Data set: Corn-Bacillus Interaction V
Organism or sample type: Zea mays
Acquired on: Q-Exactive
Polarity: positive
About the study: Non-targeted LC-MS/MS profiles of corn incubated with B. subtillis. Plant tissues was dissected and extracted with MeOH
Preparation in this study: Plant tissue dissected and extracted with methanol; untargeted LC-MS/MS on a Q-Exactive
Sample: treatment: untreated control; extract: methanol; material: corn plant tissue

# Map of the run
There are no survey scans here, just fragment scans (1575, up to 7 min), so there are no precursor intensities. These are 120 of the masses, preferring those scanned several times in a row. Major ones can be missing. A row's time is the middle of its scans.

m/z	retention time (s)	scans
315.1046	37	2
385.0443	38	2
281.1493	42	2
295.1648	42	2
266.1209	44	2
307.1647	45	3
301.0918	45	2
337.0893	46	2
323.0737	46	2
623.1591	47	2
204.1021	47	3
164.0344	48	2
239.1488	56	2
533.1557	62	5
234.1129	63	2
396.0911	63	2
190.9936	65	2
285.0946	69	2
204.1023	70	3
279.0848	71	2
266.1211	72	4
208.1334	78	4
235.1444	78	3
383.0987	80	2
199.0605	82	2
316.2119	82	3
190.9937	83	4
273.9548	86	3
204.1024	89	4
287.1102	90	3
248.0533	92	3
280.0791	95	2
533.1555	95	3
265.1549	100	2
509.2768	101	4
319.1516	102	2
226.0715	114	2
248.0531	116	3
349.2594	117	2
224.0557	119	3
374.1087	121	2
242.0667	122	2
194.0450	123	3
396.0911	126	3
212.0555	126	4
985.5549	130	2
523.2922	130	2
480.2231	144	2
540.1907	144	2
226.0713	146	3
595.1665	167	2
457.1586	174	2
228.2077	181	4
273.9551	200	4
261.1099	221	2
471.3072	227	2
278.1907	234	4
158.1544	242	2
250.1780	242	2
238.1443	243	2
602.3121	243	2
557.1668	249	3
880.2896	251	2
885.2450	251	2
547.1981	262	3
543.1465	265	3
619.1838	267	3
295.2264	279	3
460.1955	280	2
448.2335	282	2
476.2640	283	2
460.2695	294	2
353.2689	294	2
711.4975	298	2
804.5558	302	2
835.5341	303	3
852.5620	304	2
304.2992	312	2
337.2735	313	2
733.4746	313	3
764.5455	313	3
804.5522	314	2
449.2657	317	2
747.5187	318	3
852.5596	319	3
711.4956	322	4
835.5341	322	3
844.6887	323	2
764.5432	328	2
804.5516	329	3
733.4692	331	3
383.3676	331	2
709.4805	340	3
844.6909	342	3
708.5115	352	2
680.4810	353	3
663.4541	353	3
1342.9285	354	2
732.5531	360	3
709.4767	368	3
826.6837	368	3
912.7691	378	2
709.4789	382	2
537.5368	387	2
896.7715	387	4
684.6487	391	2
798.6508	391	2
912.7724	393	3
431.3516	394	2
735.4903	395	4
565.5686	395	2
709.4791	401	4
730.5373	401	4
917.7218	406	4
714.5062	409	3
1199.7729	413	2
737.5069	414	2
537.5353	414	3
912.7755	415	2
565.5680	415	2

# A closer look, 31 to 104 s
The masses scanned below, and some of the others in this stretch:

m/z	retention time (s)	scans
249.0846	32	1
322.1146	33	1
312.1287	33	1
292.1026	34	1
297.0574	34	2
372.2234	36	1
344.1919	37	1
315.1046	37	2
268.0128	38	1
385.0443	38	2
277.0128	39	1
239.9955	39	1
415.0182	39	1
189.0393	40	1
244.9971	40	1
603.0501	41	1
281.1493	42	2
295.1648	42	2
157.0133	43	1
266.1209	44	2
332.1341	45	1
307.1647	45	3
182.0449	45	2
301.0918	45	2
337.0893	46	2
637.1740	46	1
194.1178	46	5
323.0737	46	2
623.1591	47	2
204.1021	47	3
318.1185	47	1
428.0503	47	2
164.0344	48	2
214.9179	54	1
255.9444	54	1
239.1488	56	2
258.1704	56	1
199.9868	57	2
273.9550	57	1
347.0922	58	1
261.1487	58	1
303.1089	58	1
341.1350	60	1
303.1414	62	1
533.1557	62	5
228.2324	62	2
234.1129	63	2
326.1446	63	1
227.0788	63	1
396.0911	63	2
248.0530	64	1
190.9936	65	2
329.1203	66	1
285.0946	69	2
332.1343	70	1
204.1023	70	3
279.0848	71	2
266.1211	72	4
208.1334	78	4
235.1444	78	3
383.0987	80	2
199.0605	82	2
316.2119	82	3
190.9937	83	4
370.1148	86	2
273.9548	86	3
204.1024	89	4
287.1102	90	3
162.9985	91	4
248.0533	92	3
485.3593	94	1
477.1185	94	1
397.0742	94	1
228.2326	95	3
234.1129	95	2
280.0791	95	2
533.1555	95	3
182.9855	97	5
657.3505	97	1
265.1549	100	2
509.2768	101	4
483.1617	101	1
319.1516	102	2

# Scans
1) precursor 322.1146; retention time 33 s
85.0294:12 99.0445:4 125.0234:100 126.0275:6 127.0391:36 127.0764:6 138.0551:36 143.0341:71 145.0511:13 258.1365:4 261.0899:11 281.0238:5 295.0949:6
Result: Composition C12H20NO9+; not identified further. Class: Organooxygen compounds.
Annotated peaks: 143.0341 = C6H7O4+; 127.0764 = C7H11O2+; 127.0391 = C6H7O3+; 125.0234 = C6H5O3+; 99.0445 = C5H7O2+; 85.0294 = C4H5O2+

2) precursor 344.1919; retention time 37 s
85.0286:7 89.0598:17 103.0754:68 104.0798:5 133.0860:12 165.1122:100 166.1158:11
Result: Likely formula C13H26O9 ([M+NH4]+, ion C13H30NO9+). Class: Organooxygen compounds.
Annotated peaks: 165.1122 = C7H17O4+; 133.0860 = C6H13O3+; 103.0754 = C5H11O2+; 89.0598 = C4H9O2+; 85.0286 = C4H5O2+
Possible structures for C13H26O9 [M+NH4]+ (probability): COCCOCCOCCOC1OC(CO)C(O)C(O)C1O (in silico) 0.20; none of these 0.80

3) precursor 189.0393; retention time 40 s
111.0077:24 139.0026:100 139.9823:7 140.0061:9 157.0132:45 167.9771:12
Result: Likely formula C7H8O6 ([M+H]+, ion C7H9O6+). Class: Carboxylic acids and derivatives.
Annotated peaks: 157.0132 = C6H5O5+ (loss of CH4O); 111.0077 = C5H3O3+ (loss of C2H6O3)
Possible structures for C7H8O6 [M+H]+ (probability): 2-(methoxycarbonylmethyl)but-2-enedioic acid, COC(=O)CC(=CC(=O)O)C(=O)O 0.21; 3-(methoxycarbonyl)pent-2-enedioic acid, COC(=O)C(=CC(=O)O)CC(=O)O 0.10; none of these 0.69

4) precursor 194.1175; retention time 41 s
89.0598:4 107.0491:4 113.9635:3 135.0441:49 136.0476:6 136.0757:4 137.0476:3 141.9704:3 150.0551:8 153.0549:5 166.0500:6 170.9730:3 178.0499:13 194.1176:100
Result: Composition C11H16NO2+; not identified further.
Annotated peaks: 194.1176 = C11H16NO2+ precursor; 150.0551 = C8H8NO2+ (loss of C3H8); 136.0757 = C8H10NO+ (loss of C3H6O); 135.0441 = C8H7O2+ (loss of C3H9N); 107.0491 = C7H7O+ (loss of C4H9NO)

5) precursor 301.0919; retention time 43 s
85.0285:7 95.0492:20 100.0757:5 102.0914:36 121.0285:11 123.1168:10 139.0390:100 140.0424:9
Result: Likely formula C13H16O8 ([M+H]+, ion C13H17O8+). Class: Organooxygen compounds.
Annotated peaks: 139.0390 = C7H7O3+; 123.1168 = C9H15+; 121.0285 = C7H5O2+; 95.0492 = C6H7O+; 85.0285 = C4H5O2+
Possible structures for C13H16O8 [M+H]+ (probability): Benzoic acid + 1O, O-Hex, O=C(O)c1ccc(OC2OC(CO)C(O)C(O)C2O)cc1 0.10; 1-(4-Hydroxybenzoyl)glucose, O=C(OC1OC(CO)C(O)C(O)C1O)c1ccc(O)cc1 0.09; none of these 0.81

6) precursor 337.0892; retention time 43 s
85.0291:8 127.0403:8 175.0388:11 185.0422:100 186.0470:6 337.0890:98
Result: Best ion formula, uncertain: C14H18NaO8+.
Annotated peaks: 337.0890 = C14H18NaO8+ precursor; 185.0422 = C6H10NaO5+; 175.0388 = C10H7O3+; 85.0291 = C4H5O2+

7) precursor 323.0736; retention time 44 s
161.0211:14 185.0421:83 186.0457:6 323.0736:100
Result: Appears at about the same time as scan 5, and together they fit one molecule, C13H16O8, as [M+H]+ there and [M+Na]+ here. The ion is then C13H16NaO8+.
Annotated peaks: 323.0736 = C13H16NaO8+ precursor; 185.0421 = C6H10NaO5+; 161.0211 = C7H6NaO3+
Possible structures for C13H16O8 [M+Na]+ (probability): 1-(4-Hydroxybenzoyl)glucose, O=C(OC1OC(CO)C(O)C(O)C1O)c1ccc(O)cc1 0.04; Benzoic acid + 1O, O-Hex, O=C(O)c1ccccc1OC1OC(CO)C(O)C(O)C1O 0.04; glucosyl salicylate, O=C(OC1OC(CO)C(O)C(O)C1O)c1ccccc1O 0.03; none of these 0.89

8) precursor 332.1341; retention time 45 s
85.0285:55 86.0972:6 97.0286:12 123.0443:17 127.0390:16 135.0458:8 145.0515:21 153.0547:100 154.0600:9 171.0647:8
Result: Composition C14H22NO8+; not identified further.
Annotated peaks: 171.0647 = C8H11O4+; 153.0547 = C8H9O3+; 127.0390 = C6H7O3+; 123.0443 = C7H7O2+; 97.0286 = C5H5O2+; 85.0285 = C4H5O2+

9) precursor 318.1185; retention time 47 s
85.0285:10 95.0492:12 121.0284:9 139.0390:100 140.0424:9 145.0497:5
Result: Comes out with scan 5, and together they fit one molecule, C13H16O8, as [M+H]+ there and [M+NH4]+ here. [M+NH4]+ of C13H16O8; a weak lead is Benzoic acid + 1O, O-Hex, O=C(O)c1ccc(OC2OC(CO)C(O)C(O)C2O)cc1 or something close to it. Class: Organooxygen compounds.
Annotated peaks: 145.0497 = C6H9O4+; 139.0390 = C7H7O3+; 121.0284 = C7H5O2+; 95.0492 = C6H7O+; 85.0285 = C4H5O2+
Possible structures for C13H16O8 [M+NH4]+ (probability): Benzoic acid + 1O, O-Hex, O=C(O)c1ccc(OC2OC(CO)C(O)C(O)C2O)cc1 0.14; glucosyl salicylate, O=C(OC1OC(CO)C(O)C(O)C1O)c1ccccc1O 0.04; 1-(4-Hydroxybenzoyl)glucose, O=C(OC1OC(CO)C(O)C(O)C1O)c1ccc(O)cc1 0.04; none of these 0.78

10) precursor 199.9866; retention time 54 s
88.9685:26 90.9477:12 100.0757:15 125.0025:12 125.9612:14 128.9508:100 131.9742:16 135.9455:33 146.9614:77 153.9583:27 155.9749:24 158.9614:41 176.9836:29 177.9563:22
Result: Reads as inorganic or metal-containing ion.

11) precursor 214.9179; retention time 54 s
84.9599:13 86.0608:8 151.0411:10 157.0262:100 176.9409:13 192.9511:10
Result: Reads as inorganic or metal-containing ion.

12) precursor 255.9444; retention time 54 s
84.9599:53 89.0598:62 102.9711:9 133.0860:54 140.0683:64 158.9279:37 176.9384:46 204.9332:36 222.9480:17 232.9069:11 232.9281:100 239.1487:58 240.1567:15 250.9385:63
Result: Reads as inorganic or metal-containing ion.

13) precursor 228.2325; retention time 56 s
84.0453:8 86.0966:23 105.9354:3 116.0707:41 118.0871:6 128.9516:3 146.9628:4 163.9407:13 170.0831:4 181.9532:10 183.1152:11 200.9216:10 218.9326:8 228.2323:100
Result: Best ion formula, uncertain: C14H30NO+. A better scan would help confirm this.

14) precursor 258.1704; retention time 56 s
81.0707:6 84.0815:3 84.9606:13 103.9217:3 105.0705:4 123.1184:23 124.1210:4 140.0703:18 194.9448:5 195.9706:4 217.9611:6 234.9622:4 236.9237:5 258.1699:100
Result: Composition C13H24NO4+; not identified further. A better scan would help confirm this.

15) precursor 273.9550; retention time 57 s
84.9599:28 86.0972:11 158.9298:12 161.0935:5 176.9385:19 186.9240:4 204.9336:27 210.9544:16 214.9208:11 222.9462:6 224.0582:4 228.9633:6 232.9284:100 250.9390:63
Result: Reads as inorganic or metal-containing ion.

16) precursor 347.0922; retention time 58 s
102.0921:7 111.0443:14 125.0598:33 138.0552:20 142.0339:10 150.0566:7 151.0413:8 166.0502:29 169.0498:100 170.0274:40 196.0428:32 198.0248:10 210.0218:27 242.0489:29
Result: Likely formula C13H18N2O7S ([M+H]+, ion C13H19N2O7S+). A better scan would help confirm this.
Annotated peaks: 242.0489 = C10H12NO4S+; 210.0218 = C9H8NO3S+; 198.0248 = C11H6N2S+•; 196.0428 = C9H10NO2S+; 170.0274 = C7H8NO2S+; 169.0498 = C8H9O4+; 166.0502 = C8H8NO3+; 142.0339 = C2H8NO6+; 138.0552 = C7H8NO2+; 125.0598 = C7H9O2+; 111.0443 = C6H7O2+; 102.0921 = C5H12NO+

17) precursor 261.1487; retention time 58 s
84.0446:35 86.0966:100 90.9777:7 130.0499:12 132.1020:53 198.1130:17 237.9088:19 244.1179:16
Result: By mass alone: 86.0966 C5H12N+, 84.0446 C4H6NO+. Often a marker: 86.0966 (leucine or isoleucine immonium), 84.0446 (glutamate or glutamine fragment); isomers are possible. No confident formula. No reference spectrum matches.

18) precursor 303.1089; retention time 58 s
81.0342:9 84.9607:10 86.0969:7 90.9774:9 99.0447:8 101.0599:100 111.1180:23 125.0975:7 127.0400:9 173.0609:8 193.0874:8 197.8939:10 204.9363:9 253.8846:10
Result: Best ion formula, uncertain: C13H19O8+. Another ion of the same compound would help confirm this.
Annotated peaks: 193.0874 = C11H13O3+; 173.0609 = C11H9O2+; 127.0400 = C6H7O3+; 111.1180 = C8H15+; 101.0599 = C5H9O2+; 99.0447 = C5H7O2+; 81.0342 = C5H5O+

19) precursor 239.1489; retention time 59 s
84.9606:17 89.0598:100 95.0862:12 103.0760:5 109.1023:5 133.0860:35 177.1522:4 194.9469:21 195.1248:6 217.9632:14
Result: Likely pentaethylene glycol, OCCOCCOCCOCCOCCO (C10H22O6, [M+H]+).
Annotated peaks: 133.0860 = C6H13O3+; 109.1023 = C8H13+; 103.0760 = C5H11O2+; 95.0862 = C7H11+; 89.0598 = C4H9O2+
Possible structures for C10H22O6 [M+H]+ (probability): pentaethylene glycol, OCCOCCOCCOCCOCCO 0.74; none of these 0.26

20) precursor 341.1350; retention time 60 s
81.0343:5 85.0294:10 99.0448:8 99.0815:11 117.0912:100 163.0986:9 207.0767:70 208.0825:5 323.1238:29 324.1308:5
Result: Best ion formula, uncertain: C15H21N2O7+.
Annotated peaks: 323.1238 = C15H19N2O6+ (loss of H2O); 207.0767 = C10H11N2O3+; 117.0912 = C6H13O2+; 99.0815 = C6H11O+; 99.0448 = C5H7O2+; 85.0294 = C4H5O2+; 81.0343 = C5H5O+

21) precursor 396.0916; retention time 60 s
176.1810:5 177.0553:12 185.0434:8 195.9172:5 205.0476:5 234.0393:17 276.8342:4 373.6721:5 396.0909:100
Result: Best ion formula, uncertain: C15H19NNaO10+. A better scan would help confirm this.
Annotated peaks: 396.0909 = C15H19NNaO10+ precursor; 234.0393 = C11H8NO5+; 205.0476 = C9H10NaO4+; 177.0553 = C10H9O3+
Possible structures for C15H19NO10 [M+Na]+ (probability): COC(=O)CC(C=CC(=O)O)=C(C#N)OC1OC(CO)C(O)C(O)C1O 0.18; DIMBOA + O-Hex, COc1ccc2c(c1)OC(OC1OC(CO)C(O)C(O)C1O)C(=O)N2O 0.10; none of these 0.72

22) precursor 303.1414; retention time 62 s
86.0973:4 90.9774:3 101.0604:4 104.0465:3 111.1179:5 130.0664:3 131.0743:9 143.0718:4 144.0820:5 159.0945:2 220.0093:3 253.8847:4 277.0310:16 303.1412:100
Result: By mass alone: 111.1179 C8H15+, 101.0604 C5H9O2+, 86.0973 C5H12N+. Often a marker: 86.0973 (leucine or isoleucine immonium); isomers are possible. No confident formula. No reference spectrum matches.

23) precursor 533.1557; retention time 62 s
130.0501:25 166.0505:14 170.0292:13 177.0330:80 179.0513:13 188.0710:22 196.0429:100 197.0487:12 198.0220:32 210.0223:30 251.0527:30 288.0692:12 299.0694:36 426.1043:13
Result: Likely formula C20H28N4O11S ([M+H]+, ion C20H29N4O11S+). Class: Carboxylic acids and derivatives.
Annotated peaks: 299.0694 = C12H15N2O5S+; 210.0223 = C9H8NO3S+; 198.0220 = C8H8NO3S+; 196.0429 = C9H10NO2S+; 188.0710 = C11H10NO2+; 179.0513 = C8H9N3S+•; 170.0292 = C3H8NO7+; 166.0505 = C8H8NO3+; 130.0501 = C5H8NO3+

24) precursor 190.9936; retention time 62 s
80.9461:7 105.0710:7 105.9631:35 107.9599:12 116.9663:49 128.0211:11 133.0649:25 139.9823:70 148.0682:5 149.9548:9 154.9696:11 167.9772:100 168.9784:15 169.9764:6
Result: Reads as inorganic or metal-containing ion.

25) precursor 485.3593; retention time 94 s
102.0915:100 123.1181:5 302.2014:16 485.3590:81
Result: [M+H]+ of C26H48N2O6; best candidate, uncertain: CC1(C)CC(OC(=O)CCC(=O)OC2CC(C)(C)N(CCO)C(C)(C)C2)CC(C)(C)N1CCO. A better scan would help confirm this.
Annotated peaks: 485.3590 = C26H49N2O6+ precursor; 102.0915 = C5H12NO+
Possible structures for C26H48N2O6 [M+H]+ (probability): CC1(C)CC(OC(=O)CCC(=O)OC2CC(C)(C)N(CCO)C(C)(C)C2)CC(C)(C)N1CCO 0.59; CCON1C(C)(C)CC(OC(=O)CCC(=O)OC2CC(C)(C)N(OCC)C(C)(C)C2)CC1(C)C 0.04; none of these 0.37

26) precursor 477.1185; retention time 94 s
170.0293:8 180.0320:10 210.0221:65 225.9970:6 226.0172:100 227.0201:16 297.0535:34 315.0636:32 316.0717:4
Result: Likely formula C18H24N2O11S ([M+H]+, ion C18H25N2O11S+).
Annotated peaks: 316.0717 = C9H18NO9S+; 315.0636 = C12H15N2O6S+; 297.0535 = C12H13N2O5S+; 226.0172 = C9H8NO4S+; 210.0221 = C9H8NO3S+; 180.0320 = C5H10NO4S+; 170.0293 = C3H8NO7+

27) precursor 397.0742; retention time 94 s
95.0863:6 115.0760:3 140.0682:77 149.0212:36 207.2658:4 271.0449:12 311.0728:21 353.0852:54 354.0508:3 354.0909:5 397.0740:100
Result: Likely formula C15H18O11 ([M+Na]+, ion C15H18NaO11+).
Annotated peaks: 397.0740 = C15H18NaO11+ precursor; 353.0852 = C14H18NaO9+ (loss of CO2); 311.0728 = C12H16NaO8+ (loss of C3H2O3); 271.0449 = C11H11O8+; 149.0212 = C6H6NaO3+; 115.0760 = C6H11O2+; 95.0863 = C7H11+
Possible structures for C15H18O11 [M+Na]+ (probability): Cc1occc(=O)c1OC1OC(COC(=O)CC(=O)O)C(O)C(O)C1O (in silico) 0.17; Cc1cc(OC2OC(COC(=O)CC(=O)O)C(O)C(O)C2O)cc(=O)o1 (in silico) 0.03; none of these 0.80

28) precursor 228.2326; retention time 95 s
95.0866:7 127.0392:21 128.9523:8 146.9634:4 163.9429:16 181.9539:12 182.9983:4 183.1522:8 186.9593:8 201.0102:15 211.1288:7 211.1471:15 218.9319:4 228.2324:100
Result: Best ion formula, uncertain: C14H30NO+. A better scan would help confirm this.

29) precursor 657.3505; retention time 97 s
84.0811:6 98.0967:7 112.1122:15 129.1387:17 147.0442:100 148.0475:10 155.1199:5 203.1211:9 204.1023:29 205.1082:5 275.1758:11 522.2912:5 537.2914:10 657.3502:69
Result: Best ion formula, uncertain: C34H49N4O9+.
Annotated peaks: 657.3502 = C34H49N4O9+ precursor; 537.2914 = C26H41N4O8+; 275.1758 = C16H23N2O2+; 204.1023 = C12H14NO2+; 147.0442 = C9H7O2+; 129.1387 = C7H17N2+; 112.1122 = C7H14N+; 98.0967 = C6H12N+; 84.0811 = C5H10N+
Possible structures for C34H48N4O9 [M+H]+ (probability): O=C1CC(c2ccc(O)cc2)NCCCNCCCCN(C(=O)C=Cc2ccc(OC3OC(CO)C(O)C(O)C3O)cc2)CCCN1 (in silico) 0.11; O=C1CC(c2ccc(OC3OC(CO)C(O)C(O)C3O)cc2)NCCCNCCCCN(C(=O)C=Cc2ccc(O)cc2)CCCN1 (in silico) 0.03; none of these 0.86

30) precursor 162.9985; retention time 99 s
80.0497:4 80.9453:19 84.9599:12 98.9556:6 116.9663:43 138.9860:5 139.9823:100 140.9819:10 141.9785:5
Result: Reads as inorganic or metal-containing ion.

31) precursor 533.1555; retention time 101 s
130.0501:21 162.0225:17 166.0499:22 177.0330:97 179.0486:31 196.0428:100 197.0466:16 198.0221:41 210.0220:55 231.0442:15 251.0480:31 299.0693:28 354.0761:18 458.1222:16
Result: Likely formula C20H28N4O11S ([M+H]+, ion C20H29N4O11S+). Class: Carboxylic acids and derivatives.
Annotated peaks: 458.1222 = C18H24N3O9S+ (loss of C2H5NO2); 299.0693 = C12H15N2O5S+; 210.0220 = C9H8NO3S+; 198.0221 = C8H8NO3S+; 196.0428 = C9H10NO2S+; 166.0499 = C8H8NO3+; 162.0225 = C5H8NO3S+; 130.0501 = C5H8NO3+

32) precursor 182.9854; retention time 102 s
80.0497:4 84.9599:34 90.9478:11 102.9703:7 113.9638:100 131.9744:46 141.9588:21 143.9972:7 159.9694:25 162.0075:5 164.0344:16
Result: Reads as inorganic or metal-containing ion.

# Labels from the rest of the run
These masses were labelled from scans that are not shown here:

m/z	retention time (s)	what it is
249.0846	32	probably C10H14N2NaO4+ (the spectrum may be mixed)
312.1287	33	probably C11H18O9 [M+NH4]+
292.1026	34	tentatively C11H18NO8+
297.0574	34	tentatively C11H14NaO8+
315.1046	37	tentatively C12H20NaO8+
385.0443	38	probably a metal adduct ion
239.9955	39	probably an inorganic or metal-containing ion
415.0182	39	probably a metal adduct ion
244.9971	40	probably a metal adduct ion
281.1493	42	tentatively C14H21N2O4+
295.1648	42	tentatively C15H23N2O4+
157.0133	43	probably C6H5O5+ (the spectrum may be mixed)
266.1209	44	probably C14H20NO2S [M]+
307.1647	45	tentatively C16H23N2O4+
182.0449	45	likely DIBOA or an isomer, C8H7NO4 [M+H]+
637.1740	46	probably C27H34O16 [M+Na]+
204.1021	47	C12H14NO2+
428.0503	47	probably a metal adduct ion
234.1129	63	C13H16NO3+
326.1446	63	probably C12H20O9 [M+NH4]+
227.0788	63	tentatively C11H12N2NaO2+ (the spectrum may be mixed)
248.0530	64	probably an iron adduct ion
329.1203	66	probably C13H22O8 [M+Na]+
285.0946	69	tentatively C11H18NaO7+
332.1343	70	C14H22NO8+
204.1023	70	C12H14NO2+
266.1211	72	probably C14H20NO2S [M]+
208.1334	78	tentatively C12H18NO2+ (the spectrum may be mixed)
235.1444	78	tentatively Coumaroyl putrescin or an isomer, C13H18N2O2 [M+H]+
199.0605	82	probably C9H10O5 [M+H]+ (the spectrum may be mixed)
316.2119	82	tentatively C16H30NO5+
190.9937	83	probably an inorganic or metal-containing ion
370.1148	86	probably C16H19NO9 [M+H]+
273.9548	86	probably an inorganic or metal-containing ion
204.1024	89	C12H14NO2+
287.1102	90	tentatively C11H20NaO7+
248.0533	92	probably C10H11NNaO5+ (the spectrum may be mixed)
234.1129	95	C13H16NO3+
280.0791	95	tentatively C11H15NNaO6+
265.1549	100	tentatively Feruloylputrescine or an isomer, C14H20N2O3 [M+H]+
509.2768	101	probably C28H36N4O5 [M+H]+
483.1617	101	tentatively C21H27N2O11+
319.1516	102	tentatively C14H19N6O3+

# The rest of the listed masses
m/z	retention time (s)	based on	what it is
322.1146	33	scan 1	C12H20NO9+
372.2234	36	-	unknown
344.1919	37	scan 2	probably C13H26O9 [M+NH4]+
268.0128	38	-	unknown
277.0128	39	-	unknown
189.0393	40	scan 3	probably C7H8O6 [M+H]+
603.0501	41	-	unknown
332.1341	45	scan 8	C14H22NO8+
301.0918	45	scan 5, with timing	probably [M+H]+ of the molecule that gives 318.1185 (tentatively Benzoic acid + 1O, O-Hex or an isomer)
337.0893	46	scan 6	tentatively C14H18NaO8+
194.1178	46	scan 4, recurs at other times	C11H16NO2+ (perhaps background, or a peak's tail)
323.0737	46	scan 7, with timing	probably [M+Na]+ of the molecule that gives 318.1185 (tentatively Benzoic acid + 1O, O-Hex or an isomer)
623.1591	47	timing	probably [2M+Na]+ of the molecule that gives 318.1185 (tentatively Benzoic acid + 1O, O-Hex or an isomer)
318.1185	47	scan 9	tentatively Benzoic acid + 1O, O-Hex or an isomer, C13H16O8 [M+NH4]+
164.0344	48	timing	probably [M+H-H2O]+ of the molecule that gives 182.0449 (likely DIBOA or an isomer)
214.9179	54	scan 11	probably an inorganic or metal-containing ion
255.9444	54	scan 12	probably an inorganic or metal-containing ion
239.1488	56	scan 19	likely pentaethylene glycol, C10H22O6 [M+H]+, usually a lab contaminant
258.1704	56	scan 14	probably C13H24NO4+
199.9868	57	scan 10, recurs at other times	probably an inorganic or metal-containing ion (perhaps background, or a peak's tail)
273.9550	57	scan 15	probably an inorganic or metal-containing ion
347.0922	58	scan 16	probably C13H18N2O7S [M+H]+
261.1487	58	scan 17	unknown
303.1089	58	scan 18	tentatively C13H19O8+
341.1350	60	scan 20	tentatively C15H21N2O7+
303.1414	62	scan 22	unknown
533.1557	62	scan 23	probably C20H28N4O11S [M+H]+
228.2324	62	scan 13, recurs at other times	tentatively C14H30NO+ (perhaps background, or a peak's tail)
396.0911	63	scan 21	tentatively C15H19NNaO10+
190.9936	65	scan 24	probably an inorganic or metal-containing ion
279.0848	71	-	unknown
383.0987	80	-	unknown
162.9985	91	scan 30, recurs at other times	probably an inorganic or metal-containing ion (perhaps background, or a peak's tail)
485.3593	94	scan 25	tentatively CC1(C)CC(OC(=O)CCC(=O)OC2CC(C)(C)N(CCO)C(C)(C)C2)CC(C)(C)N1CCO, C26H48N2O6 [M+H]+, usually a lab contaminant
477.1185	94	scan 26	probably C18H24N2O11S [M+H]+
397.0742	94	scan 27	probably C15H18O11 [M+Na]+
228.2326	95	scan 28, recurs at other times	tentatively C14H30NO+ (perhaps background, or a peak's tail)
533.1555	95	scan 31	probably C20H28N4O11S [M+H]+
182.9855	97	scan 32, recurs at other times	probably an inorganic or metal-containing ion (perhaps background, or a peak's tail)
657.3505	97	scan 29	tentatively C34H49N4O9+

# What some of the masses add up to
- At 45 s, 2 masses probably come from one molecule, likely DIBOA or an isomer (C8H7NO4): 182.0449 [M+H]+ and 164.0344 [M+H-H2O]+.
- At 47 s, 4 masses probably come from one molecule, tentatively Benzoic acid + 1O, O-Hex or an isomer (C13H16O8): 318.1185 [M+NH4]+, 301.0918 [M+H]+, 323.0737 [M+Na]+ and 623.1591 [2M+Na]+.